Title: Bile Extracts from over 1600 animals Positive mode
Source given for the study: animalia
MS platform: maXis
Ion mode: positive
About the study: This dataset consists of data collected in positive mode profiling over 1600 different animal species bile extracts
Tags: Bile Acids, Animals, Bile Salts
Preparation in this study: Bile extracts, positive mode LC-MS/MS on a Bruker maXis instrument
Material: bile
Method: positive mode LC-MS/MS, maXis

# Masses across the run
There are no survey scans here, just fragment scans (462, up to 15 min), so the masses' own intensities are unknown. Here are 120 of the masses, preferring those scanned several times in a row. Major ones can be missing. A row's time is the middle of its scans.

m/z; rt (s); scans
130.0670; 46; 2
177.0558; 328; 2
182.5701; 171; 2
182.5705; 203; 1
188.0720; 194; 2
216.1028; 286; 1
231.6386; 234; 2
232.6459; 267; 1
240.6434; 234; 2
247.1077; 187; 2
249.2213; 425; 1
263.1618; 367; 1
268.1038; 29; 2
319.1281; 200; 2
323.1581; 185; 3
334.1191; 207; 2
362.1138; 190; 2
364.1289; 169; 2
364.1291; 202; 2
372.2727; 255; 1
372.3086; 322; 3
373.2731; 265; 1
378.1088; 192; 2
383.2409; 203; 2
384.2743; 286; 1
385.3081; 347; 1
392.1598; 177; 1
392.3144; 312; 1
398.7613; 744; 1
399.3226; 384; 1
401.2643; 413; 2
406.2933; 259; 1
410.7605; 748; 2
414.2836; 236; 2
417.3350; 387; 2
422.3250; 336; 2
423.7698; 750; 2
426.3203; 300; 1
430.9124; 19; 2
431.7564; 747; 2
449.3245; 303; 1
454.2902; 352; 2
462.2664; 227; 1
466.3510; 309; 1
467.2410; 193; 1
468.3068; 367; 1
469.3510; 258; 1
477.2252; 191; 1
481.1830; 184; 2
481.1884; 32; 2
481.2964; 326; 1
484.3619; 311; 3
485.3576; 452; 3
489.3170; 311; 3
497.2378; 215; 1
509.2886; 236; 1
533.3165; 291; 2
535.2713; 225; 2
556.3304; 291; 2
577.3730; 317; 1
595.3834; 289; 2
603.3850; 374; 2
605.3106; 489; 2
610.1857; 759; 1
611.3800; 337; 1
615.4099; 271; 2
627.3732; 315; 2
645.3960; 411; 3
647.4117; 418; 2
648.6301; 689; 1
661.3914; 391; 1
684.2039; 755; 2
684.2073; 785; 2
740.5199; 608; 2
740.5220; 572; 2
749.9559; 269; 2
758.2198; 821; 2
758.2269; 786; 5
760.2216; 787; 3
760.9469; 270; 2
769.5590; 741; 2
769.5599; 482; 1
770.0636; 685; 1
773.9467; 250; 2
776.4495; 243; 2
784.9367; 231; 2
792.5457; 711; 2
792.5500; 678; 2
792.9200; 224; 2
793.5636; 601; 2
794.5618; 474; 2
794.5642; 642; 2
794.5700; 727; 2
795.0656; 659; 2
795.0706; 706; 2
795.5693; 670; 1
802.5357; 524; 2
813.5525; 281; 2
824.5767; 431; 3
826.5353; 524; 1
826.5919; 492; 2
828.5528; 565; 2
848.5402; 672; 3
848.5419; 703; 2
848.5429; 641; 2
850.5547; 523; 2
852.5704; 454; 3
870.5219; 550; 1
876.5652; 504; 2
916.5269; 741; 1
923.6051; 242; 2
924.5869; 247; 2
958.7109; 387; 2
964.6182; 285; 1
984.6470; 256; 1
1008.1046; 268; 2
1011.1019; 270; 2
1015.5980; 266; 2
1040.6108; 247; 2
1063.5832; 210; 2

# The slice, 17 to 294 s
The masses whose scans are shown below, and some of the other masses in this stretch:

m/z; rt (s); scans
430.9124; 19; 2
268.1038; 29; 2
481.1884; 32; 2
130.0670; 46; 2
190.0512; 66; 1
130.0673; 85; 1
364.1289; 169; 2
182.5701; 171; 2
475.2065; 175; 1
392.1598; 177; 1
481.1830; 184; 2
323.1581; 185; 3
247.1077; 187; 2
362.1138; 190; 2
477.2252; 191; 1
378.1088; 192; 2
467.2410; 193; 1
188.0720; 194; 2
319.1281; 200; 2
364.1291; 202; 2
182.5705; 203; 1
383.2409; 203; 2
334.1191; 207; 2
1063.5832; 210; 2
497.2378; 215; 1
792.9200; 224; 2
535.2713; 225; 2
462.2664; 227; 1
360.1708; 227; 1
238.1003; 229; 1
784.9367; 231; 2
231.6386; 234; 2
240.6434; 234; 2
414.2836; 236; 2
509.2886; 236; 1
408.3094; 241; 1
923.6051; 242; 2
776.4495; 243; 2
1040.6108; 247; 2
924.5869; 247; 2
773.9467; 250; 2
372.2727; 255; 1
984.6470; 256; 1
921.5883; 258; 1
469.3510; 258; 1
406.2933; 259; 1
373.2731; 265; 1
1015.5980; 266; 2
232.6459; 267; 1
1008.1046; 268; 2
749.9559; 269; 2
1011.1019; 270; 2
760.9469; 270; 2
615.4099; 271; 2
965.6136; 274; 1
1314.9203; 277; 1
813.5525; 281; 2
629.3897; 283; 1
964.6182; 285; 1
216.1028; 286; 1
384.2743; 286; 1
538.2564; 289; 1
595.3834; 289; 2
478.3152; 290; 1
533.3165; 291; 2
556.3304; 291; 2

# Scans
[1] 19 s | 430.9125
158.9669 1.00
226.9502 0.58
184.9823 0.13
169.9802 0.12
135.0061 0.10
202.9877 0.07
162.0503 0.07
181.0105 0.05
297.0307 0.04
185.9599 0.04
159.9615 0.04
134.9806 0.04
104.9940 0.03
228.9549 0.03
Likely salt cluster ion. (p = 0.80)

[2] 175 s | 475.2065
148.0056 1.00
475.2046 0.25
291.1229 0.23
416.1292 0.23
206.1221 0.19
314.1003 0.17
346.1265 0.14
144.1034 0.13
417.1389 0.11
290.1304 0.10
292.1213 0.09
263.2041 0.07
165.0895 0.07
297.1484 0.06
Ion C19H36N2NaO8S+, likely [M+Na]+ of C19H36N2O8S; structure open. (p = 0.87). Class: Fatty Acyls. This scan alone may not settle the call.
Peaks:
m/z 475.2046 C19H36N2NaO8S+ (precursor)
m/z 263.2041 C14H31O2S+
m/z 206.1221 C9H20NO2S+
m/z 165.0895 C8H14NaO2+
m/z 148.0056 C4H6NO3S+
m/z 144.1034 C7H14NO2+
Candidates for C19H36N2O8S [M+Na]+, with the chance of each:
C[N+](C)(C)CC(CC(=O)[O-])OC(=O)CCCCCCCCC(=O)NCCS(=O)(=O)O (in silico) (0.16)
none of these (0.84)

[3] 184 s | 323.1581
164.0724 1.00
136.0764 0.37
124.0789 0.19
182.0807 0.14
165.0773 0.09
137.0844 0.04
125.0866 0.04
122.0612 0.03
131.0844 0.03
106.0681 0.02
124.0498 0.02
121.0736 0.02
Ion formula C16H23N2O5+; adduct and structure open. This scan alone may not settle the call. Some main peaks are unassigned, so the spectrum may be mixed.

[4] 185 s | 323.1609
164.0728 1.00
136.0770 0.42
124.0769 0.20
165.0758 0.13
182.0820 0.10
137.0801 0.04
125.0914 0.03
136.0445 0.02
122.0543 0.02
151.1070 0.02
Ion formula probably C16H23N2O5+. Some main peaks are unassigned, so the spectrum may be mixed.

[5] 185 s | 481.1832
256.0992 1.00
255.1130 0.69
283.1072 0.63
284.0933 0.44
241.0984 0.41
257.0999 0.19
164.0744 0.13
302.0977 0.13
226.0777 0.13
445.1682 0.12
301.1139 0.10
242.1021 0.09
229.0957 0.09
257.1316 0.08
Ion formula probably C22H29N2O10+. (p = 0.72).
Peaks:
m/z 301.1139 C10H21O10+ (C12H8N2 lost)
m/z 284.0933 C16H14NO4+ (C6H15NO6 lost)
m/z 283.1072 C16H15N2O3+ (C6H14O7 lost)
m/z 257.1316 C20H17+
m/z 255.1130 C15H15N2O2+
m/z 241.0984 C14H13N2O2+

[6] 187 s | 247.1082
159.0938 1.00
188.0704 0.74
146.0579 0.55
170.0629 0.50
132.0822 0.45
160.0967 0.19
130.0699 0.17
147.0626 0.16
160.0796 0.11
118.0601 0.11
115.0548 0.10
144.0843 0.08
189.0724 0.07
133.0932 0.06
Small ions: 132.0822 C9H10N+, 115.0548 C9H7+.

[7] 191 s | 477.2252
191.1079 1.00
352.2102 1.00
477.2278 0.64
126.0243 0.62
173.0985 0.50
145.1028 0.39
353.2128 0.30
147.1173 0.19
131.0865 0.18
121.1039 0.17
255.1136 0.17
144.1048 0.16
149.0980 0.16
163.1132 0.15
Small ions: 163.1132 C11H15O+, 147.1173 C11H15+, 131.0865 C10H11+.

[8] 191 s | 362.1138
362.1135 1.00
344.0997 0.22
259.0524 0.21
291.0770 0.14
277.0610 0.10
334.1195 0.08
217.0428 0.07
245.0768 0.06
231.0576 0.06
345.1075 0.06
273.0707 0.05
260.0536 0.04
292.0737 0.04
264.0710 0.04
Ion C17H17FN3O5+, likely [M+H]+ of C17H16FN3O5; structure open. (p = 0.77).
Peaks:
m/z 362.1135 C17H17FN3O5+ (precursor)
m/z 334.1195 C16H17FN3O4+ (CO lost)
m/z 217.0428 C11H6FN2O2+ (C6H11NO3 lost)
Candidates for C17H16FN3O5 [M+H]+, with the chance of each:
O=C1CN(c2cc3c(cc2F)c(=O)c(C(=O)O)cn3C2CC2O)CCN1 (in silico) (0.09)
O=C1CN(c2c(F)cc3c(=O)c(C(=O)O)cn(C4CC4)c3c2O)CCN1 (in silico) (0.07)
O=C1CN(c2cc3c(c(O)c2F)c(=O)c(C(=O)O)cn3C2CC2)CCN1 (in silico) (0.03)
none of these (0.81)

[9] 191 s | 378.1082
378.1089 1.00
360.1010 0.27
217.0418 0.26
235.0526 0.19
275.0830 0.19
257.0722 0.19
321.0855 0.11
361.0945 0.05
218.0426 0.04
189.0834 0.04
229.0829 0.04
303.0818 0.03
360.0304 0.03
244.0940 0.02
Ion C17H17FN3O6+, likely [M+H]+ of C17H16FN3O6; structure open. (p = 0.91). Class: Carboxylic acids and derivatives.
Peaks:
m/z 378.1089 C17H17FN3O6+ (precursor)
m/z 360.1010 C17H15FN3O5+ (H2O lost)
m/z 275.0830 C14H12FN2O3+ (C3H5NO3 lost)
m/z 257.0722 C14H10FN2O2+ (C3H7NO4 lost)
m/z 235.0526 C11H8FN2O3+ (C6H9NO3 lost)
m/z 189.0834 C11H10FN2+ (C6H7NO6 lost)
Candidates for C17H16FN3O6 [M+H]+, with the chance of each:
O=C(O)CNC(=O)CNc1cc2c(cc1F)c(=O)c(C(=O)O)cn2C1CC1 (in silico) (0.11)
none of these (0.89)

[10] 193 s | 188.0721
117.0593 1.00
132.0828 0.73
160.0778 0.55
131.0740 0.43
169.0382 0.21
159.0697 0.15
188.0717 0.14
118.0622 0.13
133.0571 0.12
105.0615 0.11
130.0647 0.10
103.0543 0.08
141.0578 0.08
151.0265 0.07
Precursor loses CO to 160.0778. Small ions: 103.0543 C8H7+.

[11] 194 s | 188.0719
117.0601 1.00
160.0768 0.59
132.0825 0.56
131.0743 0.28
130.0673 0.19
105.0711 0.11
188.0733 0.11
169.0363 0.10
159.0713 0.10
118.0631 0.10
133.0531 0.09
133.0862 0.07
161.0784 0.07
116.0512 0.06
Precursor loses CO to 160.0768. Small ions: 105.0711 C8H9+.

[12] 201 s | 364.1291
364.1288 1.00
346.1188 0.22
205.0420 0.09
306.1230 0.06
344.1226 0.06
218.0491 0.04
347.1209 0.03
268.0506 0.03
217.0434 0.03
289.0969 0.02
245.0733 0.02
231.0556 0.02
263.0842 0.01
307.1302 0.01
Ion C17H19FN3O5+, likely [M+H]+ of C17H18FN3O5; structure open. (p = 0.97).
Peaks:
m/z 364.1288 C17H19FN3O5+ (precursor)
m/z 346.1188 C17H17FN3O4+ (H2O lost)
m/z 344.1226 C17H18N3O5+ (HF lost)
m/z 307.1302 C15H19N2O5+ (C2FN lost)
m/z 306.1230 C15H17FN3O3+ (C2H2O2 lost)
m/z 289.0969 C15H14FN2O3+ (C2H5NO2 lost)
m/z 268.0506 C14H7FN3O2+
m/z 263.0842 C13H12FN2O3+ (C4H7NO2 lost)
m/z 205.0420 C10H6FN2O2+ (C7H13NO3 lost)

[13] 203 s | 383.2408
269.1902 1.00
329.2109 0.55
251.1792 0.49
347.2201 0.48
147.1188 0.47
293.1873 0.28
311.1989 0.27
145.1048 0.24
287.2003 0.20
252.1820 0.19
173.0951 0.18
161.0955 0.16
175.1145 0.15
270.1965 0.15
Ion C21H35O6+, likely [M+H]+ of C21H34O6; structure open. (p = 0.92).
Peaks:
m/z 347.2201 C21H31O4+ (2 H2O lost)
m/z 329.2109 C21H29O3+ (3 H2O lost)
m/z 311.1989 C21H27O2+
m/z 287.2003 C19H27O2+
m/z 269.1902 C19H25O+
m/z 251.1792 C19H23+
m/z 173.0951 C12H13O+
m/z 161.0955 C11H13O+

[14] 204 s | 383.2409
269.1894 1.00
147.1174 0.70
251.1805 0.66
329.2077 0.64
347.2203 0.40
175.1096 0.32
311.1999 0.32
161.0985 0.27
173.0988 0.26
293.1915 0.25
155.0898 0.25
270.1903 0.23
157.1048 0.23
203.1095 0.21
Precursor loses 2 H2O to 347.2203. Small ions: 147.1174 C11H15+.

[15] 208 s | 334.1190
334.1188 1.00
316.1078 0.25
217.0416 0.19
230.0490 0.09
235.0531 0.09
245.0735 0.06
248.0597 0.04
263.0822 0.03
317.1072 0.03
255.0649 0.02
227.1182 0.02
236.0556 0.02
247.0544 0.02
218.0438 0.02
Ion C16H17FN3O4+, likely [M+H]+ of C16H16FN3O4; structure open. (p = 0.96).
Peaks:
m/z 334.1188 C16H17FN3O4+ (precursor)
m/z 316.1078 C16H15FN3O3+ (H2O lost)
m/z 255.0649 C15H11O4+ (CH6FN3 lost)
m/z 245.0735 C13H10FN2O2+ (C3H7NO2 lost)
m/z 235.0531 C11H8FN2O3+ (C5H9NO lost)
Candidates for C16H16FN3O4 [M+H]+, with the chance of each:
O=CNCCNc1cc2c(cc1F)c(=O)c(C(=O)O)cn2C1CC1 (in silico) (0.11)
CCn1cc(C(=O)O)c(=O)c2cc(F)c(N3CCNC(=O)C3)cc21 (0.04)
none of these (0.85)

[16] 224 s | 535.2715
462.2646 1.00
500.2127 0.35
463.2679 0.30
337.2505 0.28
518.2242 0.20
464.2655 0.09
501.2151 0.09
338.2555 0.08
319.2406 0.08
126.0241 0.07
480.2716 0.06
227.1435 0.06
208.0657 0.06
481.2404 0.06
Ion formula probably C27H44NaO7S+. Another ion of the same compound would help confirm this. (p = 0.77)

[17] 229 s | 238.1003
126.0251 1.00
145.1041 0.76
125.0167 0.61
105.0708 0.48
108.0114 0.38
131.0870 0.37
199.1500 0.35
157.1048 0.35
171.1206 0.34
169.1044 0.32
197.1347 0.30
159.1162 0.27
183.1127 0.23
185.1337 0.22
Small ions: 131.0870 C10H11+, 105.0708 C8H9+.

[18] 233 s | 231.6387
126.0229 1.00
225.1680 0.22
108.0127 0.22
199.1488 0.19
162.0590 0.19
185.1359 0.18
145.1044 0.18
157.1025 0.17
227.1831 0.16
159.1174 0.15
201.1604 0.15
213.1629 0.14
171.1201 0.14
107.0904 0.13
Not annotated.

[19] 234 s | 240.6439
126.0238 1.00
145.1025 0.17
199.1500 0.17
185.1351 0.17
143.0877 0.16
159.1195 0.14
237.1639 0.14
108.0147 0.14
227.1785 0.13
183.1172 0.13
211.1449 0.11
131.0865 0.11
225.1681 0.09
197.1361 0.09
Unassigned.

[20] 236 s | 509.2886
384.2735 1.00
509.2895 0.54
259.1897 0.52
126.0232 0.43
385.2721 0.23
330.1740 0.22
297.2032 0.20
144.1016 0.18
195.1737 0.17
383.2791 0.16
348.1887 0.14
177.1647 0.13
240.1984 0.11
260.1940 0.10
Ion C23H45N2O8S+, likely [M+H]+ of C23H44N2O8S; structure open. (p = 0.90). Class: Fatty Acyls.
Peaks:
m/z 509.2895 C23H45N2O8S+ (precursor)
m/z 385.2721 C20H37N2O5+ (C3H8O3S lost)
m/z 384.2735 C21H38NO5+ (C2H7NO3S lost)
m/z 383.2791 C22H39O5+ (CH6N2O3S lost)
m/z 330.1740 C16H28NO4S+ (C7H17NO4 lost)
m/z 297.2032 C12H29N2O6+
m/z 259.1897 C14H27O4+
m/z 195.1737 C13H23O+
m/z 177.1647 C13H21+
m/z 144.1016 C7H14NO2+
m/z 126.0232 C2H8NO3S+
Candidates for C23H44N2O8S [M+H]+, with the chance of each:
C[N+](C)(C)CC(CC(=O)[O-])OC(=O)CCCCCCCCCCCCC(=O)NCCS(=O)(=O)O (in silico) (0.22)
none of these (0.78)

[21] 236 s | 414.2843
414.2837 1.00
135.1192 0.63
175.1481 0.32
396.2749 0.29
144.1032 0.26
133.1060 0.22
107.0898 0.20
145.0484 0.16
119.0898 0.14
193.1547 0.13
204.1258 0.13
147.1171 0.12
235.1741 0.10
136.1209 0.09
Ion formula probably C22H40NO6+.

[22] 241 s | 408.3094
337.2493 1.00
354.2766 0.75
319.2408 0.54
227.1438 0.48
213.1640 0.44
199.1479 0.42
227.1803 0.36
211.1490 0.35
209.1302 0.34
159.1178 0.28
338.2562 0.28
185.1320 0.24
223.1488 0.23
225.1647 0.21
Ion formula probably C24H42NO4+. Another ion of the same compound would help confirm this.

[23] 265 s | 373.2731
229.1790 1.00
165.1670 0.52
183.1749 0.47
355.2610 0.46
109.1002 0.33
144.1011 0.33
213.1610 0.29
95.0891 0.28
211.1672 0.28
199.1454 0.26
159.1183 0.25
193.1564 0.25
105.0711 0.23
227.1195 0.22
Ion formula C24H37O3+; adduct and structure open.

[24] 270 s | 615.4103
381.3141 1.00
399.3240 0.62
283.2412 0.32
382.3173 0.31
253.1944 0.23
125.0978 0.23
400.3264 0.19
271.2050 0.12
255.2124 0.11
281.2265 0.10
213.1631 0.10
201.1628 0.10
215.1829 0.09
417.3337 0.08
Ion C33H59O10+, likely [M+H]+ of C33H58O10; structure open. Some main peaks are unassigned, so the spectrum may be mixed.

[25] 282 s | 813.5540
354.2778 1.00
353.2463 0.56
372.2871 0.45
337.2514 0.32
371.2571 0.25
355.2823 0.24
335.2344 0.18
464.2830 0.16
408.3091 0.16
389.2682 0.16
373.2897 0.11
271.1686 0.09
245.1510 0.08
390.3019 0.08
Ion formula C48H77O10+; adduct and structure open. This scan alone may not settle the call. (p = 0.91).
Peaks:
m/z 389.2682 C24H37O4+
m/z 371.2571 C24H35O3+
m/z 353.2463 C24H33O2+
m/z 337.2514 C24H33O+
m/z 271.1686 C18H23O2+

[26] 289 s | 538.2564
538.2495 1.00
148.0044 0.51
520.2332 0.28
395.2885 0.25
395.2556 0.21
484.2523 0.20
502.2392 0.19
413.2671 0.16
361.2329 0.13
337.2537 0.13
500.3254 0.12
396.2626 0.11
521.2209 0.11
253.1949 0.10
Precursor loses 2 H2O to 502.2392.

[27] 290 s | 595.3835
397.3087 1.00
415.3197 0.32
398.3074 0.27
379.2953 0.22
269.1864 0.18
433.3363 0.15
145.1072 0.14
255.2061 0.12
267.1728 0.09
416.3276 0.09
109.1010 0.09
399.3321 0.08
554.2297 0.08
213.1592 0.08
Ion formula probably C33H55O9+. (p = 0.88).
Peaks:
m/z 415.3197 C27H43O3+ (C6H12O6 lost)
m/z 397.3087 C27H41O2+ (C6H14O7 lost)
m/z 267.1728 C19H23O+
m/z 109.1010 C8H13+

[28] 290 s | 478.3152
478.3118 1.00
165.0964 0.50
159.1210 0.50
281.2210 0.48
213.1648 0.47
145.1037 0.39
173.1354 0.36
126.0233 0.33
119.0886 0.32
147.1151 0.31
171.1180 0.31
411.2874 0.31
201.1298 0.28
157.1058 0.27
Small ions: 171.1180 C13H15+.

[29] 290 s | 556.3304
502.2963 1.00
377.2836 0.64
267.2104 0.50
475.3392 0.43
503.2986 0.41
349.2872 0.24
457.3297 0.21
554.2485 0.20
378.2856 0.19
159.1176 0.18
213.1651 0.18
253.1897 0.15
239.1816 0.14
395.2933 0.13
[M+H-H2O]+ of C29H51NO8S; a weak lead is CC(CCC(O)C(C)C(=O)NCCS(=O)(=O)O)C1CCC2C3C(O)CC4CC(O)CCC4(C)C3CC(O)C12C or something close to it. (p = 0.64). Class: Steroids and steroid derivatives. This scan alone may not settle the call.
Peaks:
m/z 475.3392 C29H47O5+ (H3NO2S lost)
m/z 457.3297 C29H45O4+
m/z 395.2933 C27H39O2+
m/z 377.2836 C27H37O+
m/z 349.2872 C26H37+
m/z 267.2104 C20H27+
m/z 213.1651 C16H21+
m/z 159.1176 C12H15+

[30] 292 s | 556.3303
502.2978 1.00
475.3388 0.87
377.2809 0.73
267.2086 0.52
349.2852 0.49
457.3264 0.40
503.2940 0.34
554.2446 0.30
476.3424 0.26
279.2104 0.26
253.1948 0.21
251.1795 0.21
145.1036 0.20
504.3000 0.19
Ion C29H50NO7S+, likely [M+H]+ of C29H49NO7S; structure open. (p = 0.73). Class: Steroids and steroid derivatives.
Peaks:
m/z 502.2978 C29H44NO4S+ (3 H2O lost)
m/z 475.3388 C29H47O5+ (H3NO2S lost)
m/z 279.2104 C21H27+
m/z 253.1948 C19H25+
m/z 251.1795 C19H23+
m/z 145.1036 C8H17S+
Candidates for C29H49NO7S [M+H]+, with the chance of each:
CC(=CCCC(C)C1CCC2C3C(O)CC4CC(O)CCC4(C)C3CC(O)C12C)C(=O)NCCS(=O)(=O)O (in silico) (0.12)
none of these (0.88)

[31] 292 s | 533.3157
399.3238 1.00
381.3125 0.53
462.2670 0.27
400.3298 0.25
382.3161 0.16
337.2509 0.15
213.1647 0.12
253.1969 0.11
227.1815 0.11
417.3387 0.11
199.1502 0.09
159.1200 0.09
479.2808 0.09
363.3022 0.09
Ion formula C27H49O8S+; adduct and structure open. Some main peaks are unassigned, so the spectrum may be mixed.

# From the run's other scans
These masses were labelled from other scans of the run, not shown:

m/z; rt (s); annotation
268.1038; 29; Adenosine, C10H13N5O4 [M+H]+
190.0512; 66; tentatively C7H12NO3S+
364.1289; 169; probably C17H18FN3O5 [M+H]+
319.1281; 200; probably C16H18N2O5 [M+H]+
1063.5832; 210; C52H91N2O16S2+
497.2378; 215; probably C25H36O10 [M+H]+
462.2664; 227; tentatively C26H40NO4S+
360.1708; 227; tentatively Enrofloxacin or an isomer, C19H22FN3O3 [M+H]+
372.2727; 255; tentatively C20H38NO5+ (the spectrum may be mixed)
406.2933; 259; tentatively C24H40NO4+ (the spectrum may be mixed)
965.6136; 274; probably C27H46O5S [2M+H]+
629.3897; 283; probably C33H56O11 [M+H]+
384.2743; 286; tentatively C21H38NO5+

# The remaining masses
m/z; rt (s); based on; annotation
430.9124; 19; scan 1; probably a salt cluster ion
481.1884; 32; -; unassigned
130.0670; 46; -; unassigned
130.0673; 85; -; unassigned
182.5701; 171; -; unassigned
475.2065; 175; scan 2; probably C19H36N2O8S [M+Na]+
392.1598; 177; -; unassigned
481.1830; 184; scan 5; tentatively C22H29N2O10+
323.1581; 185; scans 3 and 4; probably C16H23N2O5+ (the spectrum may be mixed)
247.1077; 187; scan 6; unassigned
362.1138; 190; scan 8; probably C17H16FN3O5 [M+H]+
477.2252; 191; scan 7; unassigned
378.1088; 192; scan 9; probably C17H16FN3O6 [M+H]+
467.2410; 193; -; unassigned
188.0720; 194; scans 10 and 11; unassigned
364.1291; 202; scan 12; probably C17H18FN3O5 [M+H]+
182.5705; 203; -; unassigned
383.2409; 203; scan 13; probably C21H34O6 [M+H]+
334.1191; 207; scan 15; probably C16H16FN3O4 [M+H]+
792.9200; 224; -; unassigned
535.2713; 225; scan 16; tentatively C27H44NaO7S+
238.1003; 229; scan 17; unassigned
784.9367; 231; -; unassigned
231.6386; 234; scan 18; unassigned
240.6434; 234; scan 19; unassigned
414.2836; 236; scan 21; tentatively C22H40NO6+
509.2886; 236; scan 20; probably C23H44N2O8S [M+H]+
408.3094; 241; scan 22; tentatively C24H42NO4+
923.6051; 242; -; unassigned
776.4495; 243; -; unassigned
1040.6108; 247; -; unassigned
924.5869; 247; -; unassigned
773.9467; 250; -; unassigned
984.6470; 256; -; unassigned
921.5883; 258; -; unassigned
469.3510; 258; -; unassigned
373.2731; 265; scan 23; probably C24H37O3+
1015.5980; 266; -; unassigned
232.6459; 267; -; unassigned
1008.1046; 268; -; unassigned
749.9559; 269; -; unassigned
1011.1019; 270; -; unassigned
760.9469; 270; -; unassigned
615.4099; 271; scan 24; probably C33H58O10 [M+H]+ (the spectrum may be mixed)
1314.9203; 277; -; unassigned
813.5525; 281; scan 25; probably C48H77O10+
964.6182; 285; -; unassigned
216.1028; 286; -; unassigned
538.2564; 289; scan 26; unassigned
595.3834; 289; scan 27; tentatively C33H55O9+
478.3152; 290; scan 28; unassigned
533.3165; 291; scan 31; probably C27H49O8S+ (the spectrum may be mixed)
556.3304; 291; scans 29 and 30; tentatively CC(CCC(O)C(C)C(=O)NCCS(=O)(=O)O)C1CCC2C3C(O)CC4CC(O)CCC4(C)C3CC(O)C12C or an isomer, C29H51NO8S [M+H-H2O]+